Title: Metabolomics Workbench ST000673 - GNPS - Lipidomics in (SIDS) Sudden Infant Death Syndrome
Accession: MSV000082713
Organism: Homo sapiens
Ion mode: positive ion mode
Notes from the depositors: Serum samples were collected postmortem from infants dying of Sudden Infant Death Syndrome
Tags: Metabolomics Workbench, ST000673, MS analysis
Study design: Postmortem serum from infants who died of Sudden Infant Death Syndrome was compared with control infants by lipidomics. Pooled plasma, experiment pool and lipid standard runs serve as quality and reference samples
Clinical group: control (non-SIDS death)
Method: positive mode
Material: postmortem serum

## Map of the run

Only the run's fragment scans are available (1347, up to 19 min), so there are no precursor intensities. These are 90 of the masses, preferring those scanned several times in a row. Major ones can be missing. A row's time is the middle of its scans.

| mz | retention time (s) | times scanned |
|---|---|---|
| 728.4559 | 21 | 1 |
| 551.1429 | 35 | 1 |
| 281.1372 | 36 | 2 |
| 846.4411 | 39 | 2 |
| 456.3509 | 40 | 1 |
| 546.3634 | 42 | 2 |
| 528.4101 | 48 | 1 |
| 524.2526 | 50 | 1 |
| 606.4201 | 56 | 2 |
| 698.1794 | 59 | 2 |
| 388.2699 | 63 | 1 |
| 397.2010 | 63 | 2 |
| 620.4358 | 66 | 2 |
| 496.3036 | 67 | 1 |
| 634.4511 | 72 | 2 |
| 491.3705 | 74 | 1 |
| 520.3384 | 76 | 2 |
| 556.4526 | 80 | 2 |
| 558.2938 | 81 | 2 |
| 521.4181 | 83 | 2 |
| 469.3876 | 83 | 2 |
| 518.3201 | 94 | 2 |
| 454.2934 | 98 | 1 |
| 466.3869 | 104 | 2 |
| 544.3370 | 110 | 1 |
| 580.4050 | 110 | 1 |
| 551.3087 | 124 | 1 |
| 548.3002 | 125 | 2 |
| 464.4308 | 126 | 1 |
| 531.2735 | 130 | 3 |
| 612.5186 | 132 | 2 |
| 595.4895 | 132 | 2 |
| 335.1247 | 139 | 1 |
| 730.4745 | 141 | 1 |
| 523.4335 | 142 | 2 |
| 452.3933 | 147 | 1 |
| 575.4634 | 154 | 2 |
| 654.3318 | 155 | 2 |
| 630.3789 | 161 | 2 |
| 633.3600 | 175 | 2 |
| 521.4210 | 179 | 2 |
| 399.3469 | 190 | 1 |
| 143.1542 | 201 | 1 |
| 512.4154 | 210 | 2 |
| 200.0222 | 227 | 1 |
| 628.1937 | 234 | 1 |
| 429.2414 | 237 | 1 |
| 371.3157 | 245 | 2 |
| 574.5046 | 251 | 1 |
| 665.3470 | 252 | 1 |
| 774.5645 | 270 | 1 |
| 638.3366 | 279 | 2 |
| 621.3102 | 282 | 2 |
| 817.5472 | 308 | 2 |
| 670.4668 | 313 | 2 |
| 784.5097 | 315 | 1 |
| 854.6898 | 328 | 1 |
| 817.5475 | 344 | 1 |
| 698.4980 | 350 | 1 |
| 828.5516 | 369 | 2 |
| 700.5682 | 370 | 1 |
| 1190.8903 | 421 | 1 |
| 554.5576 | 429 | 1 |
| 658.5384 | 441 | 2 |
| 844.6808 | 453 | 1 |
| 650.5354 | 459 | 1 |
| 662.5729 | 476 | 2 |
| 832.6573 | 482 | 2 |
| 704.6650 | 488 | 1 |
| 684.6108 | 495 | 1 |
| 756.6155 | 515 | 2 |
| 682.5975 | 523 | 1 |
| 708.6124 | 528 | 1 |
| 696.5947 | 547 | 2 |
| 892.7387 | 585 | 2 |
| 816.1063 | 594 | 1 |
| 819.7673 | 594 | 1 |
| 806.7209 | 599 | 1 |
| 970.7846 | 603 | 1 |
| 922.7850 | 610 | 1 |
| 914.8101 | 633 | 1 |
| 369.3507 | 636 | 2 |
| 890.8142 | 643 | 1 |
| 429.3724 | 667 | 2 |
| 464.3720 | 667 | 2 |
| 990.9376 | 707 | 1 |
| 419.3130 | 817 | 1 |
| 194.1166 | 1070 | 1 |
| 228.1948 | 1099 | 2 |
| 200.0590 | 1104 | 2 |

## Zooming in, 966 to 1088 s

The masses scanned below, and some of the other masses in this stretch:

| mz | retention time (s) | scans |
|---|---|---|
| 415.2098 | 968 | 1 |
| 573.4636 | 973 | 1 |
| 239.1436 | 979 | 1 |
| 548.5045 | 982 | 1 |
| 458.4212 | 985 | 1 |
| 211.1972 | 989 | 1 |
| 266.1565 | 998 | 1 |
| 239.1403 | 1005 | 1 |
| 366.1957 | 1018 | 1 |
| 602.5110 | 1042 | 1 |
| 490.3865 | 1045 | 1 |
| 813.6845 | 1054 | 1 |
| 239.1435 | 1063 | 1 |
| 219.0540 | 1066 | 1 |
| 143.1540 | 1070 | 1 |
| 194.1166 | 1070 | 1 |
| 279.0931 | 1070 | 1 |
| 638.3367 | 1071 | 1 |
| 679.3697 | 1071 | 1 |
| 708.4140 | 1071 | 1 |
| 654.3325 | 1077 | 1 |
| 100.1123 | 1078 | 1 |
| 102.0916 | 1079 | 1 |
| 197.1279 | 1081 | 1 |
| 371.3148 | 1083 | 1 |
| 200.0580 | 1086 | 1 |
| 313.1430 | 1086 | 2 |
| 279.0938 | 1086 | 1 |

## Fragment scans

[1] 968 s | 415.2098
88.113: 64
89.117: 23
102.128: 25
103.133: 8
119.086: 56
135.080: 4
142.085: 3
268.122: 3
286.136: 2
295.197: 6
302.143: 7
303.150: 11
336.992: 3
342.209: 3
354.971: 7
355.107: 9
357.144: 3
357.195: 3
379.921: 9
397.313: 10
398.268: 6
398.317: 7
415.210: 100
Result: Small ions: 119.086 C9H11+, 102.128 C6H16N+, 88.113 C5H14N+. No confident formula. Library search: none.

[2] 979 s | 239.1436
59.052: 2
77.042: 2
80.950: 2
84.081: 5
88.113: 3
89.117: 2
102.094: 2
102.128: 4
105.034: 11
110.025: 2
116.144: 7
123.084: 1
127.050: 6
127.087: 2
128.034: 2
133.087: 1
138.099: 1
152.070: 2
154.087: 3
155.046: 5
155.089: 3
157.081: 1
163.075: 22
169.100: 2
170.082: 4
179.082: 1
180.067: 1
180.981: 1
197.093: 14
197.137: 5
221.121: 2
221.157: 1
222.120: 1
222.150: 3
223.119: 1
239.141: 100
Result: Small ions: 133.087 C6H13O3+, 116.144 C7H18N+, 102.128 C6H16N+, 88.113 C5H14N+. No confident formula. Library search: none.

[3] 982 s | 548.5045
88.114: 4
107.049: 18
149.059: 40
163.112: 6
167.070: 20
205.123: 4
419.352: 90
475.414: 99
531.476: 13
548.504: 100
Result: [M+NH4]+ of C35H62O3; a weak lead is Irganox 1076, CCCCCCCCCCCCCCCCCCOC(=O)CCc1cc(C(C)(C)C)c(O)c(C(C)(C)C)c1 or something close to it. Confidence 0.54.
Assigned peaks:
- 548.504 = C35H66NO3+ precursor
- 531.476 = C35H63O3+
- 475.414 = C31H55O3+
- 419.352 = C27H47O3+
- 167.070 = C9H11O3+
- 163.112 = C11H15O+
- 149.059 = C9H9O2+
- 107.049 = C7H7O+

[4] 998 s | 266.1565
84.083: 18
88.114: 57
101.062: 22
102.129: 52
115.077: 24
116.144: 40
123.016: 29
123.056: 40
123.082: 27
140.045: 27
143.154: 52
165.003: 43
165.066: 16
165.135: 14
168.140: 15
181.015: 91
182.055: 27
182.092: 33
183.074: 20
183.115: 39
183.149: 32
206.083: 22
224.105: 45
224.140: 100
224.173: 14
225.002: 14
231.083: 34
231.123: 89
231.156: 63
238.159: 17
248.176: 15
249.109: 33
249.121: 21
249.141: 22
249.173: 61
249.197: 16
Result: Small ions: 143.154 C8H19N2+, 116.144 C7H18N+, 102.129 C6H16N+. No confident formula. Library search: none.

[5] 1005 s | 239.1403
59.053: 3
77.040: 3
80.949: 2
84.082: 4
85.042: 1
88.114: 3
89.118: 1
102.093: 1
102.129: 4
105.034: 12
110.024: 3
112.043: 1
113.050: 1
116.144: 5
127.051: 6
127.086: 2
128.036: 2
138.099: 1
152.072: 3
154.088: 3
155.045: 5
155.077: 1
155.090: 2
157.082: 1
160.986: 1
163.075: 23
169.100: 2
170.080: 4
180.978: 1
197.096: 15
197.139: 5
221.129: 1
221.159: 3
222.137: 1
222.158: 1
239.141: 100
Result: Small ions: 155.045 C6H7N2O3+, 110.024 C5H4NO2+. No confident formula. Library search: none.

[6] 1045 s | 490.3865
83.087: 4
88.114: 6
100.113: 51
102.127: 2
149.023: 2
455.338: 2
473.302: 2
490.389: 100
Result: Small ions: 100.113 C6H14N+. Formula candidates: C30H52NO4+, score 0.20. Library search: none.

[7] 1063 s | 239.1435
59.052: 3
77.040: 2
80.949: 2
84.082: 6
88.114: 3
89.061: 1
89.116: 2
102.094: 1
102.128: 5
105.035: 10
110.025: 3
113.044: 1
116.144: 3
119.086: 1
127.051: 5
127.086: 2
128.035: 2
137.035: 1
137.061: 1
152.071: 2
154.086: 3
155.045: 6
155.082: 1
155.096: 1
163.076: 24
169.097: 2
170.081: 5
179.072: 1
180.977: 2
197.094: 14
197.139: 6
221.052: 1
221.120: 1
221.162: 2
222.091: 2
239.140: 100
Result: Small ions: 116.144 C7H18N+, 102.128 C6H16N+. No confident formula. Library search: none.

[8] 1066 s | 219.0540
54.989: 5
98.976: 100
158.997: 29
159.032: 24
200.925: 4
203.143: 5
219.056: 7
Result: Likely metal adduct ion. Confidence 0.60.

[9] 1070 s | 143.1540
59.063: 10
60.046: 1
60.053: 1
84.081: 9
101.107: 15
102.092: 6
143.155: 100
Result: C8H19N2+; most likely C8H18N2 as [M+H]+. No structure assigned. Confidence 0.87. Likely class: Organonitrogen compounds.
Structure candidates for C8H18N2 [M+H]+, most likely first:
- N,N'-di(propan-2-yl)ethene-1,2-diamine, CC(C)NC=CNC(C)C, p=0.06
- N,N'-di(propan-2-yl)ethanimidamide, CC(=NC(C)C)NC(C)C, p=0.06
- not listed, p=0.88
Assigned peaks:
- 143.155 = C8H19N2+ precursor
- 101.107 = C5H13N2+
- 84.081 = C5H10N+

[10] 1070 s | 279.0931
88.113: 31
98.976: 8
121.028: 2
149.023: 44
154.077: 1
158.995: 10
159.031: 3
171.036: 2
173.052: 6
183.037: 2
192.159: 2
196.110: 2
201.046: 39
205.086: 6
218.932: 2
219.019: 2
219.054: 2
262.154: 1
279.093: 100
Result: Ion formula C18H16OP+; adduct and structure open.

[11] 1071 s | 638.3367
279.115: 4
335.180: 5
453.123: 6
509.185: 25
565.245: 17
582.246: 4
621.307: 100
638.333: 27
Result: Ion formula probably C33H54NO7P2+.

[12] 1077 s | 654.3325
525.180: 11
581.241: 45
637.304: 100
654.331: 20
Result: [M+NH4]+ of C33H50O8P2; a weak lead is CC(C)(C)c1ccc(OP2(=O)OCC3(CO2)COP(=O)(Oc2ccc(C(C)(C)C)cc2C(C)(C)C)OC3)c(C(C)(C)C)c1 or something close to it. Confidence 0.51.
Structure candidates for C33H50O8P2 [M+NH4]+, most likely first:
- CC(C)(C)c1ccc(OP2(=O)OCC3(CO2)COP(=O)(Oc2ccc(C(C)(C)C)cc2C(C)(C)C)OC3)c(C(C)(C)C)c1, p=0.37
- not listed, p=0.63
Assigned peaks:
- 654.331 = C33H54NO8P2+ precursor
- 637.304 = C33H51O8P2+
- 581.241 = C29H43O8P2+
- 525.180 = C25H35O8P2+

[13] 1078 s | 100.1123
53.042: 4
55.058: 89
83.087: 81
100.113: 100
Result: Ion formula C6H14N+; adduct and structure open.

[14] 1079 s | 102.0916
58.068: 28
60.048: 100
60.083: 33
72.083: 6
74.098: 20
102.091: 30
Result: Ion formula probably C5H12NO+.

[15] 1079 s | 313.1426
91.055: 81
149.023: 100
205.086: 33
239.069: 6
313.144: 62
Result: Likely Benzyl butyl phthalate, CCCCOC(=O)c1ccccc1C(=O)OCc1ccccc1 or a close isomer (C19H20O4, [M+H]+). Confidence 0.81. Likely class: Benzene and substituted derivatives.
Structure candidates for C19H20O4 [M+H]+, most likely first:
- Benzyl butyl phthalate, CCCCOC(=O)c1ccccc1C(=O)OCc1ccccc1, p=0.45
- not listed, p=0.55
Assigned peaks:
- 313.144 = C19H21O4+ precursor
- 239.069 = C15H11O3+
- 205.086 = C12H13O3+
- 149.023 = C8H5O3+
- 91.055 = C7H7+

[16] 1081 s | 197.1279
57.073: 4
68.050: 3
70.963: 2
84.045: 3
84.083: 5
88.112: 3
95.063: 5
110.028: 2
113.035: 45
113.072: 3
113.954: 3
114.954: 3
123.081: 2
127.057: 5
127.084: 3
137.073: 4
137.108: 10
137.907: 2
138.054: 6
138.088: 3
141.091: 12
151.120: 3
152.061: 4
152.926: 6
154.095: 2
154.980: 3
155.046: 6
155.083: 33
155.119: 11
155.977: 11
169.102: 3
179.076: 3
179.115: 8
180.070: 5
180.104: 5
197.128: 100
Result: C10H17N2O2+; most likely C10H16N2O2 as [M+H]+. No structure assigned. Confidence 0.85.
Assigned peaks:
- 197.128 = C10H17N2O2+ precursor
- 155.083 = C7H11N2O2+
- 141.091 = C8H13O2+
- 137.108 = C8H13N2+
- 123.081 = C8H11O+
- 113.072 = C5H9N2O+
- 113.035 = C4H5N2O2+
- 88.112 = C5H14N+
- 84.045 = C4H6NO+
- 68.050 = C4H6N+

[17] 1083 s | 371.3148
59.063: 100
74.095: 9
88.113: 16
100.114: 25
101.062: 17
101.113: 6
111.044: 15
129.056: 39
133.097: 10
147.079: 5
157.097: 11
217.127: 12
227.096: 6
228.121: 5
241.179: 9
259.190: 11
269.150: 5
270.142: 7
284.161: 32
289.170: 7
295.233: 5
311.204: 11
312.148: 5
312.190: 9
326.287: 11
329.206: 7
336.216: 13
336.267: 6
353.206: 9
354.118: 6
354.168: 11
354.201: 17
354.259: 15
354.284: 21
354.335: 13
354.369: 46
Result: Ion formula probably C22H43O4+. This spectrum alone may not be enough to confirm it.

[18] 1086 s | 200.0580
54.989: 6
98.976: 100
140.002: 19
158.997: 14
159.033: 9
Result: Probably not a sample metabolite as such: calcium adduct ion, CaC7H14NO3+. Confidence 0.58.

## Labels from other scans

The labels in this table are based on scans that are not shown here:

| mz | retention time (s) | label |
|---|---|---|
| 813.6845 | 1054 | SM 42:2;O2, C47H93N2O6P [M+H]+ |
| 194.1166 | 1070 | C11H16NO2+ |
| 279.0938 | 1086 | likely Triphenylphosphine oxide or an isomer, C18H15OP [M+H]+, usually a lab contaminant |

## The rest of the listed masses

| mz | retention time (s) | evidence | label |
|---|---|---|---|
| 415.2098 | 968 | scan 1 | not assigned |
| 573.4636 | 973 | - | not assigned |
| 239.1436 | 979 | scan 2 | not assigned |
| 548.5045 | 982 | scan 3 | tentatively Irganox 1076 or an isomer, C35H62O3 [M+NH4]+, usually a lab contaminant |
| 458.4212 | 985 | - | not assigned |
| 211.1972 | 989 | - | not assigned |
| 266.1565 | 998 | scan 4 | not assigned |
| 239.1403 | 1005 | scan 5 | not assigned |
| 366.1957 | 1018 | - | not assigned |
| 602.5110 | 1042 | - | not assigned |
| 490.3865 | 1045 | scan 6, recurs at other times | not assigned (perhaps background, or a peak's tail) |
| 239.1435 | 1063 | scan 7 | not assigned |
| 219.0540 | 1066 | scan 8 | probably a metal adduct ion |
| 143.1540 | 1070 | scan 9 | probably C8H18N2 [M+H]+ |
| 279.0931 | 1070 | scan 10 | probably C18H16OP+ |
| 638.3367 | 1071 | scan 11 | tentatively C33H54NO7P2+ |
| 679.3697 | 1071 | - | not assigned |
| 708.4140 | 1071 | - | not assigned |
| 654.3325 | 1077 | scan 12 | tentatively CC(C)(C)c1ccc(OP2(=O)OCC3(CO2)COP(=O)(Oc2ccc(C(C)(C)C)cc2C(C)(C)C)OC3)c(C(C)(C)C)c1 or an isomer, C33H50O8P2 [M+NH4]+, usually a lab contaminant |
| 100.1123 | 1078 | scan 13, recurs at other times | probably C6H14N+ (perhaps background, or a peak's tail) |
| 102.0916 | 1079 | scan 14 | tentatively C5H12NO+ |
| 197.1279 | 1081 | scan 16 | probably C10H16N2O2 [M+H]+ |
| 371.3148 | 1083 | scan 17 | tentatively C22H43O4+ |
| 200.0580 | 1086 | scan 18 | probably a calcium adduct ion |
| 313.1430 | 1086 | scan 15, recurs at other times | likely Benzyl butyl phthalate or an isomer, C19H20O4 [M+H]+, usually a lab contaminant (perhaps background, or a peak's tail) |